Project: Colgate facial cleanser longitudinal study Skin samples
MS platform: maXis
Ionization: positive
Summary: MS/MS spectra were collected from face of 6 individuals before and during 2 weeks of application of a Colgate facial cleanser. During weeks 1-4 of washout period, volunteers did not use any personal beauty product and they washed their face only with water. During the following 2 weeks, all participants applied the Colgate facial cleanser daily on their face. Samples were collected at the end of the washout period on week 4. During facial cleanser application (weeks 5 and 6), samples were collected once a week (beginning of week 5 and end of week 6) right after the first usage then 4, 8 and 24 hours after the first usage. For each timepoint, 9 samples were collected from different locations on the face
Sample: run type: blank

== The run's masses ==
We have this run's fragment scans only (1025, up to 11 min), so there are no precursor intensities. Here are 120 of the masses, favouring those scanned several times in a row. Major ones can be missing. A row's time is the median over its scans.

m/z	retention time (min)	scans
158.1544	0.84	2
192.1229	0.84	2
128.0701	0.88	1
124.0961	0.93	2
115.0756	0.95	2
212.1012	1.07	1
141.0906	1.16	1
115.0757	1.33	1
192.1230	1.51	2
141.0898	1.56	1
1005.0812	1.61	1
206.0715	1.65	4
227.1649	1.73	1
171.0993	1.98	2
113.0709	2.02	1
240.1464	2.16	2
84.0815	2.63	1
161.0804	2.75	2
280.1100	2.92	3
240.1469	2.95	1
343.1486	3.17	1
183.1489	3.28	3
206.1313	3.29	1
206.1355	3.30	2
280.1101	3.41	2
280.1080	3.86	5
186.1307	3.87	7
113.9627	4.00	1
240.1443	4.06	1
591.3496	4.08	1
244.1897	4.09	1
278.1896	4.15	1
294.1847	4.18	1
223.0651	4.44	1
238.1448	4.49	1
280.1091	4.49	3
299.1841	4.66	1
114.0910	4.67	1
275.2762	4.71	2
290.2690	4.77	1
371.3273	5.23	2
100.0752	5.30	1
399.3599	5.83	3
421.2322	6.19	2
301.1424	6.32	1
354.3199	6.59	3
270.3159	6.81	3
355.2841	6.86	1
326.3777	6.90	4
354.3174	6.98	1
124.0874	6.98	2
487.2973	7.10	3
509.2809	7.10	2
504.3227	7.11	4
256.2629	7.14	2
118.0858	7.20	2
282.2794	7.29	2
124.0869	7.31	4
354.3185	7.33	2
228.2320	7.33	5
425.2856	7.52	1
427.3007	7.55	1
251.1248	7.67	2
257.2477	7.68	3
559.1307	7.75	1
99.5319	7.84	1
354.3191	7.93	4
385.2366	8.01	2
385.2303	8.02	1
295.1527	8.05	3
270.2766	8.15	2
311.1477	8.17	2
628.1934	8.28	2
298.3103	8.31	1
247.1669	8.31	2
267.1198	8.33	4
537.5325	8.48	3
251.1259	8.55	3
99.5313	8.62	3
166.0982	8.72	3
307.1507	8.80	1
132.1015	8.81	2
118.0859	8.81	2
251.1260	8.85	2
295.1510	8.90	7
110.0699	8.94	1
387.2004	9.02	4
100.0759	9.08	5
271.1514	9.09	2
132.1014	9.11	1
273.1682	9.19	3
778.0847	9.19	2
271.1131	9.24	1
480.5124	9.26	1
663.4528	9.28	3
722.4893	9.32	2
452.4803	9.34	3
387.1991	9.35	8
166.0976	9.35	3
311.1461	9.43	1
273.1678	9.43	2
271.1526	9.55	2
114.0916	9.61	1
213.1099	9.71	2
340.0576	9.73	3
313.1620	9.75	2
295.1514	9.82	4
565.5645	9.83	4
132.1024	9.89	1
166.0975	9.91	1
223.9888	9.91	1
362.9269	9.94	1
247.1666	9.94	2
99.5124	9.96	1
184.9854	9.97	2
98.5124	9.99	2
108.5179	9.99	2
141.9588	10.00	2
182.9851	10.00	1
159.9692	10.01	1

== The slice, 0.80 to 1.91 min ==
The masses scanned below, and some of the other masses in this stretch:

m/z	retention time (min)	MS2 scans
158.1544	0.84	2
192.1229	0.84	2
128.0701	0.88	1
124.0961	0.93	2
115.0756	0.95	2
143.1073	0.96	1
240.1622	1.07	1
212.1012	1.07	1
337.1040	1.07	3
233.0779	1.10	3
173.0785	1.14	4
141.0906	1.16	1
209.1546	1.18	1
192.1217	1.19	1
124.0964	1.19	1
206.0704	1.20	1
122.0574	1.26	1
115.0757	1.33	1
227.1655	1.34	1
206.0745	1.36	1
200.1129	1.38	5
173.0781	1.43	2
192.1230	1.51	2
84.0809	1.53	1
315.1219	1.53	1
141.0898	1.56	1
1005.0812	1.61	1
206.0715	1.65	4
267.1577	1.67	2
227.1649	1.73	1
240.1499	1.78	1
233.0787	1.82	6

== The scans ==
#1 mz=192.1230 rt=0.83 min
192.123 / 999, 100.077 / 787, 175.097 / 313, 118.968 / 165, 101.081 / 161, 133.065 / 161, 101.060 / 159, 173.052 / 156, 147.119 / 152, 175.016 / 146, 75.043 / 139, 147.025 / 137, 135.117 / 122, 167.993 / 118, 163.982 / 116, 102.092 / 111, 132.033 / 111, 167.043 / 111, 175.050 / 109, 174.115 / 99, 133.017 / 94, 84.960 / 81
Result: C8H18NO4+; most likely C8H17NO4 as [M+H]+. No structure assigned.

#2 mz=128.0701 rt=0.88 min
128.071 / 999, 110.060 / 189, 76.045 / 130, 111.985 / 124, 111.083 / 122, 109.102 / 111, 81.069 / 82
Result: C6H10NO2+; most likely C6H9NO2 as [M+H]+. No structure assigned.

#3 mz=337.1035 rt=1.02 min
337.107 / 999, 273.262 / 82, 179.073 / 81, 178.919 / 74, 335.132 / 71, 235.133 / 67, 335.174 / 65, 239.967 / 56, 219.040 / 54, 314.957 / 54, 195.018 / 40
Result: Ion formula probably C18H18NaO5+. This ion alone may not settle the call.

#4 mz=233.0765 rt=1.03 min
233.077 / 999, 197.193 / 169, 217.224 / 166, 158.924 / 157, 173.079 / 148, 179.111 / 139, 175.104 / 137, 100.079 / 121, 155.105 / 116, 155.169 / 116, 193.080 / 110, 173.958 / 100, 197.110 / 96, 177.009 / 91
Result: Ion formula probably C11H14NaO4+. A better scan would help confirm this. Much of the strong signal is not assigned to this ion.

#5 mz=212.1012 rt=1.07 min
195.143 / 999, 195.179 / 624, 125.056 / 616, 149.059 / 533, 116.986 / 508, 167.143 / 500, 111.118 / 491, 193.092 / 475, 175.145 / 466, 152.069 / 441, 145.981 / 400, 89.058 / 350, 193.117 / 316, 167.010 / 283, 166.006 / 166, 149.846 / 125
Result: Small ions: 89.058 C4H9O2+. Possible markers: 89.058 (polyethylene glycol unit). No formula scored well. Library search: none.

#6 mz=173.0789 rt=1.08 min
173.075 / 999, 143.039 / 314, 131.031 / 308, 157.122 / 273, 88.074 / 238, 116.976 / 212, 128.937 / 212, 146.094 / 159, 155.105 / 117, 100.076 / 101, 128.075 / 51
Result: Mass differences fit C3H6 to 131.031. No formula scored well. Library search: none.

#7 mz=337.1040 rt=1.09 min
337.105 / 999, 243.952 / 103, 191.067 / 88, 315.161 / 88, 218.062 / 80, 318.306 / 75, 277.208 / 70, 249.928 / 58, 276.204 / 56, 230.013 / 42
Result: Ion formula probably C18H18NaO5+. This ion alone may not settle the call.

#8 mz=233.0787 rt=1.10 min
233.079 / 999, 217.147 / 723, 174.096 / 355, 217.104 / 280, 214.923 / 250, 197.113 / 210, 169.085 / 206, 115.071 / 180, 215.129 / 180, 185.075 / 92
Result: Ion formula probably C11H14NaO4+. A better scan would help confirm this. Much of the strong signal is not assigned to this ion.

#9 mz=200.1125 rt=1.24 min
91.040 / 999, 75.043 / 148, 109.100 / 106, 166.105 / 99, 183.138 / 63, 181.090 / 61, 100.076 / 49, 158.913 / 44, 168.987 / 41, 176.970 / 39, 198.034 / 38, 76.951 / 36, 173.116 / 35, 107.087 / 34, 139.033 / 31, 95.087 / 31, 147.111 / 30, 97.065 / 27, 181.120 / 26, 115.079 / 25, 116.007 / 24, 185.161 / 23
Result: C6H18NO6+; most likely C6H14O6 as [M+NH4]+. No structure assigned. A better scan would help confirm this. Estimated probability 0.87.
Candidates for C6H14O6 [M+NH4]+, with the chance of each: 2-hydroperoxy-2-(2-hydroperoxypropan-2-ylperoxy)propane, CC(C)(OO)OOC(C)(C)OO (10%); 1-hydroperoxy-1-(1-hydroperoxypropylperoxy)propane, CCC(OO)OOC(CC)OO (9%); dimethoxymethylperoxy(dimethoxy)methane, COC(OC)OOC(OC)OC (6%); OOCCCOOCCCOO (in silico) (3%); none of these (72%)
Peak formulas, by exact mass: 75.043 = C3H7O2+; 91.040 = C3H7O3+

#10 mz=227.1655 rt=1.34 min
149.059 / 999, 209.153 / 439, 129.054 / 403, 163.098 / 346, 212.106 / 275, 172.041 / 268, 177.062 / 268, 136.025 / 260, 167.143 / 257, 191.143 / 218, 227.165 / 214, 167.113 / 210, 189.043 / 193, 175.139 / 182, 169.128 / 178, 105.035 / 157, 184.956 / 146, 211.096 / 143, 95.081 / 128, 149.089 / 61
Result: Ion formula probably C13H23O3+. The call may need more than this one scan. Much of the strong signal is not assigned to this ion.

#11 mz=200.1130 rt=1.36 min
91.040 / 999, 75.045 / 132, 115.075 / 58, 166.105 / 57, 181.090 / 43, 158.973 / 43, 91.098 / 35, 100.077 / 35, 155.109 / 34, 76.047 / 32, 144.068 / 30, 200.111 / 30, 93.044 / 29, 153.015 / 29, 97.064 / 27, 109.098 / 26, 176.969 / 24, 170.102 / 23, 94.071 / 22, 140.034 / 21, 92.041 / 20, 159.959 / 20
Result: C6H18NO6+; most likely C6H14O6 as [M+NH4]+. No structure assigned. A better scan would help confirm this. Estimated probability 0.88.
Candidates for C6H14O6 [M+NH4]+, with the chance of each: 2-hydroperoxy-2-(2-hydroperoxypropan-2-ylperoxy)propane, CC(C)(OO)OOC(C)(C)OO (10%); 1-hydroperoxy-1-(1-hydroperoxypropylperoxy)propane, CCC(OO)OOC(CC)OO (9%); dimethoxymethylperoxy(dimethoxy)methane, COC(OC)OOC(OC)OC (6%); OOCCCOOCCCOO (in silico) (3%); none of these (72%)
Peak formulas, by exact mass: 75.045 = C3H7O2+; 91.040 = C3H7O3+; 200.111 = C6H18NO6+ precursor

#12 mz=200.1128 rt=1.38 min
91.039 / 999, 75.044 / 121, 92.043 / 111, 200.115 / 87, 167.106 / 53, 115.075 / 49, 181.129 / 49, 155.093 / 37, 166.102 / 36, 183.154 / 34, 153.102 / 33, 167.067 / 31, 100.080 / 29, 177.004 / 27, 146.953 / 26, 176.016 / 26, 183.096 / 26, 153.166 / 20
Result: C6H18NO6+; most likely C6H14O6 as [M+NH4]+. No structure assigned. A better scan would help confirm this. Estimated probability 0.88.
Candidates for C6H14O6 [M+NH4]+, with the chance of each: 2-hydroperoxy-2-(2-hydroperoxypropan-2-ylperoxy)propane, CC(C)(OO)OOC(C)(C)OO (10%); 1-hydroperoxy-1-(1-hydroperoxypropylperoxy)propane, CCC(OO)OOC(CC)OO (9%); dimethoxymethylperoxy(dimethoxy)methane, COC(OC)OOC(OC)OC (6%); OOCCCOOCCCOO (in silico) (3%); none of these (72%)
Peak formulas, by exact mass: 75.044 = C3H7O2+; 91.039 = C3H7O3+; 200.115 = C6H18NO6+ precursor

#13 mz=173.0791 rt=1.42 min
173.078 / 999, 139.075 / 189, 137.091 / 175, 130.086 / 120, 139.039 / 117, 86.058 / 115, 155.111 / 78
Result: Ion formula probably C6H14NaO4+. A better scan would help confirm this.

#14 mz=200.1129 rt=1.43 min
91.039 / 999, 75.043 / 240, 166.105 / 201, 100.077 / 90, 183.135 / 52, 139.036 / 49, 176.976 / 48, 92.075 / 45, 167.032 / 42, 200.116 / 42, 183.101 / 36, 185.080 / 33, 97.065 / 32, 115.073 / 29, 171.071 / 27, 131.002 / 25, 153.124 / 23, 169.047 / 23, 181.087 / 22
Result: C6H18NO6+; most likely C6H14O6 as [M+NH4]+. No structure assigned. A better scan would help confirm this. Estimated probability 0.87.
Candidates for C6H14O6 [M+NH4]+, with the chance of each: 2-hydroperoxy-2-(2-hydroperoxypropan-2-ylperoxy)propane, CC(C)(OO)OOC(C)(C)OO (13%); 1-hydroperoxy-1-(1-hydroperoxypropylperoxy)propane, CCC(OO)OOC(CC)OO (6%); dimethoxymethylperoxy(dimethoxy)methane, COC(OC)OOC(OC)OC (5%); none of these (76%)
Peak formulas, by exact mass: 75.043 = C3H7O2+; 91.039 = C3H7O3+

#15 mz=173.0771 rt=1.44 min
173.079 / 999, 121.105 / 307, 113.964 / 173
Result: Ion formula probably C6H14NaO4+. A better scan would help confirm this.

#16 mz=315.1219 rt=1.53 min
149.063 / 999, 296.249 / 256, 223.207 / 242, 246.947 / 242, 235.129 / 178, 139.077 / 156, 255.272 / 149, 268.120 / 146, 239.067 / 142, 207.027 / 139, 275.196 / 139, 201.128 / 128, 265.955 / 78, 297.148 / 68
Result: Ion formula probably C18H19O5+. A better scan would help confirm this. Much of the strong signal is not assigned to this ion.

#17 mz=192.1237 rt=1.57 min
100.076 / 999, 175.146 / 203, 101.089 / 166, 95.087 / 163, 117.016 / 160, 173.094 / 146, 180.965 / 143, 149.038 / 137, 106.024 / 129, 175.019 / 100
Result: Small ions: 100.076 C5H10NO+. Tentative formulas, best first: C8H18NO4+ 0.10. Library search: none.

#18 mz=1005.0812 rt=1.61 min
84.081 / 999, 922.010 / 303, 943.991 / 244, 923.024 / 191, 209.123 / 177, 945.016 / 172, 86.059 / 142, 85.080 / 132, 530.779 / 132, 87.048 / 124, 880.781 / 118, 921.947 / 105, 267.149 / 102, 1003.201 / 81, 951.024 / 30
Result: Small ions: 86.059 C4H8NO+, 84.081 C5H10N+. Possible markers: 84.081 (lysine or pipecolate immonium). No formula scored well. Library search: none.

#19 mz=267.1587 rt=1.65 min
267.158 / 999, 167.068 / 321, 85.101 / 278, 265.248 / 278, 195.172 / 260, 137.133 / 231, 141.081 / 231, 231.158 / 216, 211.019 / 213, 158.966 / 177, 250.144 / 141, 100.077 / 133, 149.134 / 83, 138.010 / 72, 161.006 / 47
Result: Ion formula probably C15H23O4+. A better scan would help confirm this.

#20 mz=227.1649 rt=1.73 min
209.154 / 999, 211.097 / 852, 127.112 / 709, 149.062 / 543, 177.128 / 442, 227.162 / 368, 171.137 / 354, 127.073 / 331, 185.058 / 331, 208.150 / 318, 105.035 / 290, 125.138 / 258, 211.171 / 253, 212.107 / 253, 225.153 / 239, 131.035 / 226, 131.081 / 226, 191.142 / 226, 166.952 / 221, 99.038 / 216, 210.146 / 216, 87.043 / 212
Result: Ion formula probably C13H23O3+.

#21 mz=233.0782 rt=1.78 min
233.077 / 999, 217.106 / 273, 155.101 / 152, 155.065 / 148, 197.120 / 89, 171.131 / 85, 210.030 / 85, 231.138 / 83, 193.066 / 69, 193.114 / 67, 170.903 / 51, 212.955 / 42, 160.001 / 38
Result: Ion formula probably C11H14NaO4+. A better scan would help confirm this.

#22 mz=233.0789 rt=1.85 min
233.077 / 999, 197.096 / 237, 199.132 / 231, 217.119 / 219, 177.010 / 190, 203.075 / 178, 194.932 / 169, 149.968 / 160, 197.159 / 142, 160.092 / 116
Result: Ion formula probably C11H14NaO4+. A better scan would help confirm this. Much of the strong signal is not assigned to this ion.

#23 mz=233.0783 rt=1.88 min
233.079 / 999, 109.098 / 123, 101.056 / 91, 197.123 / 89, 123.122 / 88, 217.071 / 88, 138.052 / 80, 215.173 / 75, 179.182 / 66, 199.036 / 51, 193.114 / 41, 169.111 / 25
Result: Ion formula probably C11H14NaO4+.

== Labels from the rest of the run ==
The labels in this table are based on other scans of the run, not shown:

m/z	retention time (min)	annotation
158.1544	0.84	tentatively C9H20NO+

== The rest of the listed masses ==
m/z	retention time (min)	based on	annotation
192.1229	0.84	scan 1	probably C8H17NO4 [M+H]+
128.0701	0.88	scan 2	probably C6H9NO2 [M+H]+
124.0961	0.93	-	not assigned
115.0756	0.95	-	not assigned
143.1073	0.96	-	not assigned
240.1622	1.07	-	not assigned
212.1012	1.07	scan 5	not assigned
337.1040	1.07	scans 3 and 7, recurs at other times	tentatively C18H18NaO5+ (perhaps background, or a peak's tail)
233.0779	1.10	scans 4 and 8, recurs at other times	tentatively C11H14NaO4+ (the spectrum may be mixed) (perhaps background, or a peak's tail)
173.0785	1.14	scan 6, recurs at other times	not assigned (perhaps background, or a peak's tail)
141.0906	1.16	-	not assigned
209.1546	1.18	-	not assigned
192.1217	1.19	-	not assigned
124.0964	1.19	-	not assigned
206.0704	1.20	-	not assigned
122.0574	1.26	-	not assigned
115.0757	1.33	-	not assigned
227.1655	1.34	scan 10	tentatively C13H23O3+ (the spectrum may be mixed)
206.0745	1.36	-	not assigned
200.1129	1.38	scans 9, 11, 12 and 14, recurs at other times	probably C6H14O6 [M+NH4]+ (perhaps background, or a peak's tail)
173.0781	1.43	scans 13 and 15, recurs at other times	tentatively C6H14NaO4+ (perhaps background, or a peak's tail)
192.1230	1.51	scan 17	not assigned
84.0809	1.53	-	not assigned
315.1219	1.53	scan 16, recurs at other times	tentatively C18H19O5+ (the spectrum may be mixed) (perhaps background, or a peak's tail)
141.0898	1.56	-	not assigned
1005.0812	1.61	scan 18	not assigned
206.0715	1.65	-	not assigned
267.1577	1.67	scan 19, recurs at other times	tentatively C15H23O4+ (perhaps background, or a peak's tail)
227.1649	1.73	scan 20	tentatively C13H23O3+
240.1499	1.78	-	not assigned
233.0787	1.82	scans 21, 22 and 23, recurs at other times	tentatively C11H14NaO4+ (perhaps background, or a peak's tail)